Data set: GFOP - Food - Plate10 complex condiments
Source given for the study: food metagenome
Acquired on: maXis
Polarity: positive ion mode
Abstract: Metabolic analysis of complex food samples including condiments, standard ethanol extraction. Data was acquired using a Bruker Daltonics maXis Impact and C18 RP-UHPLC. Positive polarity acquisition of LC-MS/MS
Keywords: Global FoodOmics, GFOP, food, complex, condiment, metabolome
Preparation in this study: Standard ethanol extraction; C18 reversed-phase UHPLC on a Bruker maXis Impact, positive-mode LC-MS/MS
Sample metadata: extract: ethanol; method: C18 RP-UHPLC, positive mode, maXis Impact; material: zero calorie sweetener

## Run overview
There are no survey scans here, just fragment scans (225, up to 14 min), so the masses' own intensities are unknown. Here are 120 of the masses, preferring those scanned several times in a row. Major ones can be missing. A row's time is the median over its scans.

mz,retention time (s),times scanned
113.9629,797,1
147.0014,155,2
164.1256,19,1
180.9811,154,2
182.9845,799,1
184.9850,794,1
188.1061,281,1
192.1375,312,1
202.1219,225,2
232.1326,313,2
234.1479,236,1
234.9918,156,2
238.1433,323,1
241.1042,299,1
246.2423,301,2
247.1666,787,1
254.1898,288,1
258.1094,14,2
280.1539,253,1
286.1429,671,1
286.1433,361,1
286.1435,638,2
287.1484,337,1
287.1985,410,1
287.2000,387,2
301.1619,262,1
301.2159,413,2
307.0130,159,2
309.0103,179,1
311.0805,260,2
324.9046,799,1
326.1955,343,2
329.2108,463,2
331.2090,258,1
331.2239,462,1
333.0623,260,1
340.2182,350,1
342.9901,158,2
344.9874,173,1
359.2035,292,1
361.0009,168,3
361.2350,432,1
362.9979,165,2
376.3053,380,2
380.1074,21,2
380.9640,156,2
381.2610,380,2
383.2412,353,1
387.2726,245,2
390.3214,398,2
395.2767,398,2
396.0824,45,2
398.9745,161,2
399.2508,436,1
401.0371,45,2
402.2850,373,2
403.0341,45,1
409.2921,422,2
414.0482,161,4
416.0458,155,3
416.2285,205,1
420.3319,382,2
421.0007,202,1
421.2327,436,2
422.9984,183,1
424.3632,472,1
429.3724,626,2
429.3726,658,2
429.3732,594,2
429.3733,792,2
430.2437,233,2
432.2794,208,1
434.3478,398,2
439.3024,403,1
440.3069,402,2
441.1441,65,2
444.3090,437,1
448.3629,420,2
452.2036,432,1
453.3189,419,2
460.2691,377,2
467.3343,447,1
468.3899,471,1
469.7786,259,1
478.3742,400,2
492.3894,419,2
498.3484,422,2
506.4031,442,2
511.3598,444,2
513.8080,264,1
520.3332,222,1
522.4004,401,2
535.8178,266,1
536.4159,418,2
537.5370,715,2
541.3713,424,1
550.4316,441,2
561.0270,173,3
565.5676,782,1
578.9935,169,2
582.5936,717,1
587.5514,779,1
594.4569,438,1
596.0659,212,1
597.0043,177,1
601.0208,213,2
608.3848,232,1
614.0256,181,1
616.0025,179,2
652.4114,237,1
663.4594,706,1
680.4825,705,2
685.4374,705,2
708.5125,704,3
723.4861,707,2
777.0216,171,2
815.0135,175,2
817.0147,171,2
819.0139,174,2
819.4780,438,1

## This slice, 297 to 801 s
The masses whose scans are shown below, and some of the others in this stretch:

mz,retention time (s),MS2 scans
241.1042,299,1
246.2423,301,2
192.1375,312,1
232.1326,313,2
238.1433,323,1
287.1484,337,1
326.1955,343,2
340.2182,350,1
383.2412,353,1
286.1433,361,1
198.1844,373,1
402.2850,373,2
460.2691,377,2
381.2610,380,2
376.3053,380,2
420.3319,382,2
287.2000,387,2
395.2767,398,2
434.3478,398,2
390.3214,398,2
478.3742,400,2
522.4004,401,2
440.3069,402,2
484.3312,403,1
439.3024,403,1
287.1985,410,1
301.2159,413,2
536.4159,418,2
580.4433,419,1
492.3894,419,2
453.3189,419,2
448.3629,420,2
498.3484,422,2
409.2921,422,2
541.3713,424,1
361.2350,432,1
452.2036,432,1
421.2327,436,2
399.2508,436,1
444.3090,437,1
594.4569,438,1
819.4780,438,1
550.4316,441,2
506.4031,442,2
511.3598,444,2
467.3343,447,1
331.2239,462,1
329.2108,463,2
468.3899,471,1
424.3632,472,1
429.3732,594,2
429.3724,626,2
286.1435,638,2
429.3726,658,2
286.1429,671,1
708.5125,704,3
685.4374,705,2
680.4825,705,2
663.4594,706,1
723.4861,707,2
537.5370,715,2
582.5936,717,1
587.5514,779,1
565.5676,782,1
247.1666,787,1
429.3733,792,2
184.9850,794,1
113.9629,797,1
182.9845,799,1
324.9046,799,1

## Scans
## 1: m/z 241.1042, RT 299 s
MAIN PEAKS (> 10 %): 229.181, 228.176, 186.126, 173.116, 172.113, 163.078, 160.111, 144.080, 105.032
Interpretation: By mass alone: 144.080 C10H10N+. No confident formula. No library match.

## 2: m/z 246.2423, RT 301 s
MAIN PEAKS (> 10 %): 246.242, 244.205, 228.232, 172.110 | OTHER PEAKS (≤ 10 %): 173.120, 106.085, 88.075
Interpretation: The ion is C14H32NO2+.

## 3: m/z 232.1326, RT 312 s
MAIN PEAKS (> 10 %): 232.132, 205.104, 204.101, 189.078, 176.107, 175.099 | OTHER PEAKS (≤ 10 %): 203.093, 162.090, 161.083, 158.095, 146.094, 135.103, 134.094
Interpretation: C14H18NO2+; most likely C14H17NO2 as [M+H]+. No structure assigned. (p = 0.71).
Peak formulas, by exact mass: 232.132 = precursor; 204.101 = C12H14NO2+; 176.107 = C11H14NO+; 162.090 = C10H12NO+; 158.095 = C11H12N+; 146.094 = C10H12N+; 134.094 = C9H12N+
Possible structures for C14H17NO2 [M+H]+ (probability): 6-ethoxy-2,2,4-trimethylquinolin-8-one, CCOC1=CC(=O)C2=NC(C)(C)C=C(C)C2=C1 17%; not listed 83%

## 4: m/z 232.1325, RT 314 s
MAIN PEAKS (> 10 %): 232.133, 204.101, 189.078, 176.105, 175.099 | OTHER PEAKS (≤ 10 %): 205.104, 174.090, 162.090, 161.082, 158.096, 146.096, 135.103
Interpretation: The ion is C14H18NO2+. A better scan would help confirm this. (p = 0.97).
Peak formulas, by exact mass: 232.133 = precursor; 204.101 = C12H14NO2+; 176.105 = C11H14NO+; 174.090 = C11H12NO+; 162.090 = C10H12NO+; 158.096 = C11H12N+; 146.096 = C10H12N+
Possible structures for C14H17NO2 [M+H]+ (probability): 6-ethoxy-2,2,4-trimethylquinolin-8-one, CCOC1=CC(=O)C2=NC(C)(C)C=C(C)C2=C1 15%; not listed 85%

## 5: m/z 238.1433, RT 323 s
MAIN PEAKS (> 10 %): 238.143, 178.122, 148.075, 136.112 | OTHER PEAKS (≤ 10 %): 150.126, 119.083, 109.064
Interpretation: C13H20NO3+; most likely C13H19NO3 as [M+H]+. No structure assigned. (p = 0.86).
Peak formulas, by exact mass: 238.143 = precursor; 178.122 = C11H16NO+; 150.126 = C10H16N+; 148.075 = C9H10NO+; 136.112 = C9H14N+; 109.064 = C7H9O+

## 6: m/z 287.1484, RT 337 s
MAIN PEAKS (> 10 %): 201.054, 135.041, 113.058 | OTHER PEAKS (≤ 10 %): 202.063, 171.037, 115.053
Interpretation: [M+H]+ of C14H22O6; best candidate, uncertain: C=C(C)C(=O)OCCOCCOCCOC(=O)C(=C)C. (p = 0.55).
Peak formulas, by exact mass: 115.053 = C9H7+; 113.058 = C6H9O2+
Possible structures for C14H22O6 [M+H]+ (probability): C=C(C)C(=O)OCCOCCOCCOC(=O)C(=C)C 55%; not listed 45%

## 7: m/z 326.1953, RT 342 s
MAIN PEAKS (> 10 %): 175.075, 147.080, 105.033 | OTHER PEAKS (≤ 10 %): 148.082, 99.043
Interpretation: C17H28NO5+; most likely C17H24O5 as [M+NH4]+. No structure assigned. (p = 0.78).
Peak formulas, by exact mass: 175.075 = C11H11O2+; 147.080 = C10H11O+; 105.033 = C7H5O+; 99.043 = C5H7O2+

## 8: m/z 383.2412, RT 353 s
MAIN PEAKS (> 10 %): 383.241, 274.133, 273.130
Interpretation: Ranked ion formulas (unconfirmed): C21H35O6+ 0.24. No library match.

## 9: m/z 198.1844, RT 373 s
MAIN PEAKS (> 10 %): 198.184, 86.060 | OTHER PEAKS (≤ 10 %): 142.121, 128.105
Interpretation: C12H24NO+; most likely C12H23NO as [M+H]+. No structure assigned. (p = 0.90).
Peak formulas, by exact mass: 198.184 = precursor; 142.121 = C8H16NO+; 128.105 = C7H14NO+; 86.060 = C4H8NO+

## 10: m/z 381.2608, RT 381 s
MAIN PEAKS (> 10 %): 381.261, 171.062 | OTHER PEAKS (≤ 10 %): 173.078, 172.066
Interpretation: Tentative composition C20H38NaO5+. (p = 0.67).
Peak formulas, by exact mass: 381.261 = precursor; 173.078 = C6H14NaO4+; 171.062 = C6H12NaO4+

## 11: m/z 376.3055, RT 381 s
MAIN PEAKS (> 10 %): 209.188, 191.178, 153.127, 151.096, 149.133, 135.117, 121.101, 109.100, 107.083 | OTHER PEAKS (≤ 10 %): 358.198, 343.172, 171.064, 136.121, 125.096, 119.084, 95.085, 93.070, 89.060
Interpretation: C20H42NO5+; most likely C20H38O5 as [M+NH4]+. No structure assigned. (p = 0.86).
Peak formulas, by exact mass: 191.178 = C14H23+; 171.064 = C8H11O4+; 153.127 = C10H17O+; 151.096 = C6H15O4+; 149.133 = C11H17+; 135.117 = C10H15+; 125.096 = C8H13O+; 121.101 = C9H13+; 119.084 = C9H11+; 109.100 = C8H13+; 95.085 = C7H11+; 93.070 = C7H9+

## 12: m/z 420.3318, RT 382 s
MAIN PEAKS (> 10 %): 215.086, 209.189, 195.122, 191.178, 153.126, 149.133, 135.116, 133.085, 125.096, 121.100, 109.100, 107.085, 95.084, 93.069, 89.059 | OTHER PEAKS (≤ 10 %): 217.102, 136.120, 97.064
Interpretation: C22H46NO6+; most likely C22H42O6 as [M+NH4]+. No structure assigned. (p = 0.70).
Peak formulas, by exact mass: 209.189 = C14H25O+; 195.122 = C8H19O5+; 191.178 = C14H23+; 153.126 = C10H17O+; 135.116 = C10H15+; 125.096 = C8H13O+; 121.100 = C9H13+; 109.100 = C8H13+; 107.085 = C8H11+; 97.064 = C6H9O+; 95.084 = C7H11+; 93.069 = C7H9+

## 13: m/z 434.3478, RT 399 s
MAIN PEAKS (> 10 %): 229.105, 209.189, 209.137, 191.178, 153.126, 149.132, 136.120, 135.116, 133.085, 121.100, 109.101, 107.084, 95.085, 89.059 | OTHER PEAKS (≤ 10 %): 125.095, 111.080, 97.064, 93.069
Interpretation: C23H48NO6+; most likely C23H44O6 as [M+NH4]+. No structure assigned. (p = 0.80).
Peak formulas, by exact mass: 229.105 = C11H17O5+; 209.189 = C14H25O+; 209.137 = C9H21O5+; 191.178 = C14H23+; 153.126 = C10H17O+; 149.132 = C11H17+; 135.116 = C10H15+; 125.095 = C8H13O+; 121.100 = C9H13+; 111.080 = C7H11O+; 109.101 = C8H13+; 107.084 = C8H11+; 97.064 = C6H9O+; 95.085 = C7H11+; 93.069 = C7H9+

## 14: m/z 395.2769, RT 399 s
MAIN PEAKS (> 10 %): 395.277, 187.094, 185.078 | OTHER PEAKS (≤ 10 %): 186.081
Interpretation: C21H40NaO5+; most likely C21H40O5 as [M+Na]+. No structure assigned. Another ion of the same compound would help confirm this. (p = 0.84).
Peak formulas, by exact mass: 395.277 = precursor; 187.094 = C7H16NaO4+; 185.078 = C7H14NaO4+

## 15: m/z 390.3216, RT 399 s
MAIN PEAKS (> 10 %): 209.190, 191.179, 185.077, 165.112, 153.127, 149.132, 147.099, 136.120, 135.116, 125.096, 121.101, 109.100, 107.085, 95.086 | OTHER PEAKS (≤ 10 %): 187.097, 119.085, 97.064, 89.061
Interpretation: Appears at about the same time as scan 14, and the two masses fit one molecule, C21H40O5, as [M+Na]+ there and [M+NH4]+ here. So this ion is probably C21H44NO5+.
Peak formulas, by exact mass: 209.190 = C14H25O+; 191.179 = C14H23+; 187.097 = C9H15O4+; 165.112 = C7H17O4+; 153.127 = C10H17O+; 149.132 = C11H17+; 135.116 = C10H15+; 125.096 = C8H13O+; 121.101 = C9H13+; 119.085 = C9H11+; 109.100 = C8H13+; 107.085 = C8H11+; 97.064 = C6H9O+; 95.086 = C7H11+

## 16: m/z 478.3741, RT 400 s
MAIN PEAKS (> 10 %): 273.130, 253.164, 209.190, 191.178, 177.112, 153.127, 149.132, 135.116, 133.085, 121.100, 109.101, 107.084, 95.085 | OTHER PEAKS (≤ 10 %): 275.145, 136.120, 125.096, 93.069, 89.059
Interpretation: C25H52NO7+; most likely C25H48O7 as [M+NH4]+. No structure assigned. (p = 0.81).
Peak formulas, by exact mass: 253.164 = C11H25O6+; 209.190 = C14H25O+; 191.178 = C14H23+; 153.127 = C10H17O+; 149.132 = C11H17+; 135.116 = C10H15+; 125.096 = C8H13O+; 121.100 = C9H13+; 109.101 = C8H13+; 107.084 = C8H11+; 95.085 = C7H11+; 93.069 = C7H9+

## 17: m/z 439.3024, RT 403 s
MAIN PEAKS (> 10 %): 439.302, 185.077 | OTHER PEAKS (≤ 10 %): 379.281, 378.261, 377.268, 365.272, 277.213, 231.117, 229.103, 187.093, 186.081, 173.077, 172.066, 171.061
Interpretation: Precursor loses C2H4O2 to 379.281. Ranked ion formulas (unconfirmed): C23H44NaO6+ 0.13. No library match.

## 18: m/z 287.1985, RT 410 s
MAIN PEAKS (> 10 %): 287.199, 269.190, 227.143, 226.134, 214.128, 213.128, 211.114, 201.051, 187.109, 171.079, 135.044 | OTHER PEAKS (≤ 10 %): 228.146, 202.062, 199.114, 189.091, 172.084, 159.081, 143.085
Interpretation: C19H27O2+; most likely C19H26O2 as [M+H]+. No structure assigned. (p = 0.84).
Peak formulas, by exact mass: 287.199 = precursor; 269.190 = C19H25O+; 227.143 = C16H19O+; 213.128 = C15H17O+; 189.091 = C12H13O2+; 171.079 = C12H11O+; 143.085 = C11H11+; 135.044 = C8H7O2+
Possible structures for C19H26O2 [M+H]+ (probability): 1,12-dihydroxy-20-norabieta-5(10),8,11,13-tetraene, CC(C)c1cc2c(cc1O)C1=C(CC2)C(C)(C)CCC1O 5%; COc1cc2c(cc1C(C)C)C=C1C(C)(O)CCCC12C 5%; not listed 90%

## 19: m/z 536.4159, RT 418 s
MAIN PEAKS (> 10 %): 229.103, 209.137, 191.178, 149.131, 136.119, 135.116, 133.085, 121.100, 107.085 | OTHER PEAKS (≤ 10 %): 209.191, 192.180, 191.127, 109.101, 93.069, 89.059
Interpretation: By mass alone: 109.101 C8H13+, 107.085 C8H11+, 93.069 C7H9+, 89.059 C4H9O2+. No confident formula. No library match.

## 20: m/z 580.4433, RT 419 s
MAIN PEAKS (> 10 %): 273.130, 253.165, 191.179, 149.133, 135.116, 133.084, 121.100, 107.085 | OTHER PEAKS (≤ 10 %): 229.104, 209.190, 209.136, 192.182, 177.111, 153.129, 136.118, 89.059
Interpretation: By mass alone: 135.116 C10H15+, 107.085 C8H11+, 89.059 C4H9O2+. No confident formula. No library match.

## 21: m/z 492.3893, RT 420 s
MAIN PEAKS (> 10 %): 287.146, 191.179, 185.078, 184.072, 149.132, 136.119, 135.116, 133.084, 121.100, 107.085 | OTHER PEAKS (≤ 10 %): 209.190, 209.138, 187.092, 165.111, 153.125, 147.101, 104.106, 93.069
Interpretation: By mass alone: 149.132 C11H17+, 135.116 C10H15+, 121.100 C9H13+, 107.085 C8H11+, 104.106 C5H14NO+. Ranked ion formulas (unconfirmed): C26H54NO7+ 0.47. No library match.

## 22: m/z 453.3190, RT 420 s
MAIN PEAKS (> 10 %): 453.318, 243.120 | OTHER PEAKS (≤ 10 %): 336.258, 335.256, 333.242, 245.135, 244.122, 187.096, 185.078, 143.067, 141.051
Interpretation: C24H46NaO6+; most likely C24H46O6 as [M+Na]+. No structure assigned. Another ion of the same compound would help confirm this. (p = 0.84).
Peak formulas, by exact mass: 453.318 = precursor; 333.242 = C21H33O3+; 187.096 = C9H15O4+; 185.078 = C7H14NaO4+; 143.067 = C5H12NaO3+; 141.051 = C5H10NaO3+

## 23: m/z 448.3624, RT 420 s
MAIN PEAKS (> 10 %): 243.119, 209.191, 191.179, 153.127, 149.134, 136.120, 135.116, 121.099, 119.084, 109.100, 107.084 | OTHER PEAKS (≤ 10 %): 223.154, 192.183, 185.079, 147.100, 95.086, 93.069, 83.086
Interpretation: Elutes with scan 22, and the two masses fit one molecule, C24H46O6, as [M+Na]+ there and [M+NH4]+ here. That would make the ion C24H50NO6+.
Peak formulas, by exact mass: 223.154 = C10H23O5+; 191.179 = C14H23+; 185.079 = C9H13O4+; 153.127 = C10H17O+; 147.100 = C7H15O3+; 135.116 = C10H15+; 121.099 = C9H13+; 119.084 = C9H11+; 109.100 = C8H13+; 107.084 = C8H11+; 95.086 = C7H11+; 93.069 = C7H9+; 83.086 = C6H11+

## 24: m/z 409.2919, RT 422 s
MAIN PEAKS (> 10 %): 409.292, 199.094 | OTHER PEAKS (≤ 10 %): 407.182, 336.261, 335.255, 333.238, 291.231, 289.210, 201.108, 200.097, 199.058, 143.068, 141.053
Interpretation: Ranked ion formulas (unconfirmed): C22H42NaO5+ 0.11. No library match.

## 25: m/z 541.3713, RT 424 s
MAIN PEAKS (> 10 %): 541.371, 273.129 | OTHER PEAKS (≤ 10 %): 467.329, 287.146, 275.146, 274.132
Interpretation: Ranked ion formulas (unconfirmed): C28H54NaO8+ 0.16; C34H53O3S+ 0.10. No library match.

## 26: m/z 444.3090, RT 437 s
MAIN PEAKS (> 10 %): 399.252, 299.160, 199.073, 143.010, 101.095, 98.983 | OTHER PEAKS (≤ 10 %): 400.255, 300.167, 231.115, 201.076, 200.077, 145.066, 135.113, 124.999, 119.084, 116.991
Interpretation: C20H47NO7P+; most likely C20H43O7P as [M+NH4]+. No structure assigned. (p = 0.83).
Peak formulas, by exact mass: 299.160 = C12H28O6P+; 199.073 = C6H16O5P+; 143.010 = C2H8O5P+; 124.999 = C2H6O4P+; 119.084 = C9H11+; 101.095 = C6H13O+; 98.983 = H4O4P+
Possible structures for C20H43O7P [M+NH4]+ (probability): CCCCCCOCCOP(=O)(OCCOCCCC)OCCOCCCC (in silico) 10%; not listed 90%

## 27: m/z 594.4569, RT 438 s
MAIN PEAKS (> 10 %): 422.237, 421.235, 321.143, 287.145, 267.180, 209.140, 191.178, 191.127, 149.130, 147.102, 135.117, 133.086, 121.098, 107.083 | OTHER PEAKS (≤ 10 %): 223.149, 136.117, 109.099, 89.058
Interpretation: By mass alone: 135.117 C10H15+, 133.086 C6H13O3+, 89.058 C4H9O2+. No confident formula. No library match.

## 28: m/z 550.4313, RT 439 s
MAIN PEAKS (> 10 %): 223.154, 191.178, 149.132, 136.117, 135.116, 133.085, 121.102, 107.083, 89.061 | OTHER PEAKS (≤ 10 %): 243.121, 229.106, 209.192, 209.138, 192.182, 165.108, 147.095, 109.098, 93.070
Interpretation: By mass alone: 149.132 C11H17+, 135.116 C10H15+, 93.070 C7H9+. No confident formula. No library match.

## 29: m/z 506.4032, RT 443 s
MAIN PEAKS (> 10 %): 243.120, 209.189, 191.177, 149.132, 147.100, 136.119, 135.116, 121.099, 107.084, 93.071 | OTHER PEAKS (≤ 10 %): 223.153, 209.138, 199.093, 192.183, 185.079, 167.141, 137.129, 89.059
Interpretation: By mass alone: 149.132 C11H17+. Ranked ion formulas (unconfirmed): C27H56NO7+ 0.38. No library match.

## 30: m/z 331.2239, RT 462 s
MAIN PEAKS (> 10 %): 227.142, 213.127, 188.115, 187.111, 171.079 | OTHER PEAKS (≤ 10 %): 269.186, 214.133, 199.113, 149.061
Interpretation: Ranked ion formulas (unconfirmed): C16H31N2O5+ 0.13. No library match.

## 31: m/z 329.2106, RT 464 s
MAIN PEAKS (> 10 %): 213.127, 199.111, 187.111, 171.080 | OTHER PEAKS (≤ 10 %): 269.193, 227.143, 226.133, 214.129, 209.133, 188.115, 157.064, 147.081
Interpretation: [M+H]+ of C21H28O3; best candidate, uncertain: methyl 7-oxodehydroabietate, COC(=O)C1(C)CCCC2(C)c3ccc(C(C)C)cc3C(=O)CC12. (p = 0.54). Class: Prenol lipids.
Peak formulas, by exact mass: 227.143 = C16H19O+; 213.127 = C15H17O+; 209.133 = C16H17+; 199.111 = C14H15O+; 187.111 = C13H15O+; 171.080 = C12H11O+; 157.064 = C11H9O+; 147.081 = C10H11O+
Possible structures for C21H28O3 [M+H]+ (probability): methyl 7-oxodehydroabietate, COC(=O)C1(C)CCCC2(C)c3ccc(C(C)C)cc3C(=O)CC12 54%; Cc1c(C(C)C)ccc2c1C(=O)CC1C(C)(C(=O)O)CCCC21C 4%; not listed 42%

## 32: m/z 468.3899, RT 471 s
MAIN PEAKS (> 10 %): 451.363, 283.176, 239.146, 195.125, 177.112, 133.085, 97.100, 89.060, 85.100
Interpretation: C24H54NO7+; most likely C24H50O7 as [M+NH4]+. No structure assigned. (p = 0.82).
Peak formulas, by exact mass: 451.363 = C24H51O7+; 283.176 = C12H27O7+; 239.146 = C10H23O6+; 97.100 = C7H13+; 85.100 = C6H13+
Possible structures for C24H50O7 [M+NH4]+ (probability): Hexaethylene glycol monododecyl ether, CCCCCCCCCCCCOCCOCCOCCOCCOCCOCCO 38%; CCCCCCCCCCC(C)OCCOCCOCCOCCOCCOCCO (in silico) 5%; not listed 57%

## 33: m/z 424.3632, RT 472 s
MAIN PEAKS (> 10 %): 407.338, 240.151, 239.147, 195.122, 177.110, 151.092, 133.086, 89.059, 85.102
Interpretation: Likely Laureth-5, CCCCCCCCCCCCOCCOCCOCCOCCOCCO or a close isomer (C22H46O6, [M+NH4]+). (p = 0.80). Class: Organooxygen compounds.
Peak formulas, by exact mass: 239.147 = C10H23O6+; 195.122 = C8H19O5+

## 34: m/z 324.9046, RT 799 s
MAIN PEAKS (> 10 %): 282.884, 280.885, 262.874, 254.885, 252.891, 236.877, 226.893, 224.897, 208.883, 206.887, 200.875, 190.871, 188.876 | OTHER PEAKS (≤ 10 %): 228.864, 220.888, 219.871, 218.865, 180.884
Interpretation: Reads as inorganic or metal-containing ion. (p = 0.80)

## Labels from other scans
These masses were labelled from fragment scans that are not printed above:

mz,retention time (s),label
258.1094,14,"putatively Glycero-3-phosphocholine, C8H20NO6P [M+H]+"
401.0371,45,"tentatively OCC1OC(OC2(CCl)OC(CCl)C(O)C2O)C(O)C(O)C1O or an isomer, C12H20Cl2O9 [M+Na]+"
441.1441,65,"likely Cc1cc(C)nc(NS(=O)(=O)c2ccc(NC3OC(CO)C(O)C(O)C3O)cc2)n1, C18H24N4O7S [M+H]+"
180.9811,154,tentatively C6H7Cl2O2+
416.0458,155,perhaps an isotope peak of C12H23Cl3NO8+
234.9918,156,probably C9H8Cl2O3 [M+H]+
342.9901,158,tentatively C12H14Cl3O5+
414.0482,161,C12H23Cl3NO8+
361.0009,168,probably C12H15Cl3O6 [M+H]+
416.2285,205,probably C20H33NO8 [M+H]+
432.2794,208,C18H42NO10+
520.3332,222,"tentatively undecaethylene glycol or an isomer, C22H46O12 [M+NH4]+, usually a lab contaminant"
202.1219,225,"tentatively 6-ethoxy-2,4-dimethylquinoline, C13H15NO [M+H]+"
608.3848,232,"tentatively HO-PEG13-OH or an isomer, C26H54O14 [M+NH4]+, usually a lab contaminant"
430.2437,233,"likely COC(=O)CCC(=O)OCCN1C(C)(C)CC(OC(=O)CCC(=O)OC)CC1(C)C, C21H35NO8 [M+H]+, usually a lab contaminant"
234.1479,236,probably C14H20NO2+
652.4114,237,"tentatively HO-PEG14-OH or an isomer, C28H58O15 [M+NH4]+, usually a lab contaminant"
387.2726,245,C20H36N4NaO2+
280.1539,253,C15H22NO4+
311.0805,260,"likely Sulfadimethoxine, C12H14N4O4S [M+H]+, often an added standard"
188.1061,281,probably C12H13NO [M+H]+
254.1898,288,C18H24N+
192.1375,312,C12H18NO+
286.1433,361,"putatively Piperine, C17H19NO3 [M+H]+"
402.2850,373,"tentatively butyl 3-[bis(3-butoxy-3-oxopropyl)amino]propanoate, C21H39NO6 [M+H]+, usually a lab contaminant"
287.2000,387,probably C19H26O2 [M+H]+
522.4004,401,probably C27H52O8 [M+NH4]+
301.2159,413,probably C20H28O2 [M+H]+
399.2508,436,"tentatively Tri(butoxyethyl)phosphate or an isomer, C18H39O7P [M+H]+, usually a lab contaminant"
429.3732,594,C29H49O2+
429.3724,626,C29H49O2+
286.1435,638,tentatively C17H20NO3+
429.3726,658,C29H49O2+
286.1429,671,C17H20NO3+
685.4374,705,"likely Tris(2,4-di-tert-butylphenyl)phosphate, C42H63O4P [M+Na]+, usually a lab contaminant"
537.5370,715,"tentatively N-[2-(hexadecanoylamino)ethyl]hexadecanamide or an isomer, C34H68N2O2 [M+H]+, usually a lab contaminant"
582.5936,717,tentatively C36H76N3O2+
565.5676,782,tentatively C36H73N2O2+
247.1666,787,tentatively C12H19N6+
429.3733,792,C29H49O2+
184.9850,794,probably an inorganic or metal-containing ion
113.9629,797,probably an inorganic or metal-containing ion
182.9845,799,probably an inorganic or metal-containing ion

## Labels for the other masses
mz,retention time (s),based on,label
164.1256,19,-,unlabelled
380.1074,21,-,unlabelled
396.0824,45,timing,probably [M+NH4]+ of the molecule that gives 401.0371 (tentatively OCC1OC(OC2(CCl)OC(CCl)C(O)C2O)C(O)C(O)C1O or an isomer)
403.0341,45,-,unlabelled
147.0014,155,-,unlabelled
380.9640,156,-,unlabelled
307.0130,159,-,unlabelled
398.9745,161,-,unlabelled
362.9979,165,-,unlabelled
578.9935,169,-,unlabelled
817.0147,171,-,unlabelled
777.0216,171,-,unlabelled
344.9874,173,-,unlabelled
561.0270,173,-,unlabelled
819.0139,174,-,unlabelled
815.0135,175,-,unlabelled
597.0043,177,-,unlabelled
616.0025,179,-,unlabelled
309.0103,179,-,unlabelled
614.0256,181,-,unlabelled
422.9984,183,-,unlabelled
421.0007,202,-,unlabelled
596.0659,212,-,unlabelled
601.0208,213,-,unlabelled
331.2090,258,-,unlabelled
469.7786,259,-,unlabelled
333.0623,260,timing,"probably [M+Na]+ of the molecule that gives 311.0805 (likely Sulfadimethoxine), often an added standard"
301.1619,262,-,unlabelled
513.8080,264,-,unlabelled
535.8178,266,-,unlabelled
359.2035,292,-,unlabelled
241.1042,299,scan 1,unlabelled
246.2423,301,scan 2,probably C14H32NO2+
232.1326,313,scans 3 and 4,probably C14H17NO2 [M+H]+
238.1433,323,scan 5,probably C13H19NO3 [M+H]+
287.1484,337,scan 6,"tentatively C=C(C)C(=O)OCCOCCOCCOC(=O)C(=C)C, C14H22O6 [M+H]+, usually a lab contaminant"
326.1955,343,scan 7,probably C17H24O5 [M+NH4]+
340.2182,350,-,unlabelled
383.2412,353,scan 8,unlabelled
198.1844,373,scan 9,probably C12H23NO [M+H]+
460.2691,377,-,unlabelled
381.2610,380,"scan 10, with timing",probably [M+Na]+ of the molecule that gives 376.3053 (C20H38O5)
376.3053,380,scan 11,probably C20H38O5 [M+NH4]+
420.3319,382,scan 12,probably C22H42O6 [M+NH4]+
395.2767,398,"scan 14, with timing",probably [M+Na]+ of the molecule that gives 390.3214 (C21H40O5)
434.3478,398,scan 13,probably C23H44O6 [M+NH4]+
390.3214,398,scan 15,probably C21H40O5 [M+NH4]+
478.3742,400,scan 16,probably C25H48O7 [M+NH4]+
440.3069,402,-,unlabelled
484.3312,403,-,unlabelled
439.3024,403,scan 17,unlabelled
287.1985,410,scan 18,probably C19H26O2 [M+H]+
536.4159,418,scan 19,unlabelled
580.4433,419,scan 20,unlabelled
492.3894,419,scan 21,unlabelled
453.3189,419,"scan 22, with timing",probably [M+Na]+ of the molecule that gives 448.3629 (C24H46O6)
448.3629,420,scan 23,probably C24H46O6 [M+NH4]+
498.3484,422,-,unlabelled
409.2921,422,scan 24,unlabelled
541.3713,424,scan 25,unlabelled
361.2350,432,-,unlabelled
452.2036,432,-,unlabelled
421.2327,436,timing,"probably [M+Na]+ of the molecule that gives 399.2508 (tentatively Tri(butoxyethyl)phosphate or an isomer), usually a lab contaminant"
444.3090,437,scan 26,probably C20H43O7P [M+NH4]+
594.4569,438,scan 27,unlabelled
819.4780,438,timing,"probably [2M+Na]+ of the molecule that gives 399.2508 (tentatively Tri(butoxyethyl)phosphate or an isomer), usually a lab contaminant"
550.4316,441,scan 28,unlabelled
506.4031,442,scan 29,unlabelled
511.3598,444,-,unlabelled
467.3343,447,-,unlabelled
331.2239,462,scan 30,unlabelled
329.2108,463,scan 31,"tentatively methyl 7-oxodehydroabietate, C21H28O3 [M+H]+"
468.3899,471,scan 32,probably C24H50O7 [M+NH4]+
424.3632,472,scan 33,"likely Laureth-5 or an isomer, C22H46O6 [M+NH4]+, usually a lab contaminant"
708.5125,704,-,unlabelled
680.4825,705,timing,"probably [M+NH4]+ of the molecule that gives 685.4374 (likely Tris(2,4-di-tert-butylphenyl)phosphate), usually a lab contaminant"
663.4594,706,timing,"probably [M+H]+ of the molecule that gives 685.4374 (likely Tris(2,4-di-tert-butylphenyl)phosphate), usually a lab contaminant"
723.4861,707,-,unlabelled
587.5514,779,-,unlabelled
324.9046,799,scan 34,probably an inorganic or metal-containing ion

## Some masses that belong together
- At 45 s, 2 masses probably come from one molecule, tentatively OCC1OC(OC2(CCl)OC(CCl)C(O)C2O)C(O)C(O)C1O or an isomer (C12H20Cl2O9): 401.0371 [M+Na]+ and 396.0824 [M+NH4]+.
- At 260 s, 2 masses probably come from one molecule, likely Sulfadimethoxine (C12H14N4O4S), often an added standard: 311.0805 [M+H]+ and 333.0623 [M+Na]+.
- At 380 s, 2 masses probably come from one molecule, C20H38O5: 376.3053 [M+NH4]+ and 381.2610 [M+Na]+.
- At 398 s, 2 masses probably come from one molecule, C21H40O5: 390.3214 [M+NH4]+ and 395.2767 [M+Na]+.
- At 420 s, 2 masses probably come from one molecule, C24H46O6: 448.3629 [M+NH4]+ and 453.3189 [M+Na]+.
- At 436 s, 3 masses probably come from one molecule, tentatively Tri(butoxyethyl)phosphate or an isomer (C18H39O7P), usually a lab contaminant: 399.2508 [M+H]+, 421.2327 [M+Na]+ and 819.4780 [2M+Na]+.
- At 705 s, 3 masses probably come from one molecule, likely Tris(2,4-di-tert-butylphenyl)phosphate (C42H63O4P), usually a lab contaminant: 685.4374 [M+Na]+, 663.4594 [M+H]+ and 680.4825 [M+NH4]+.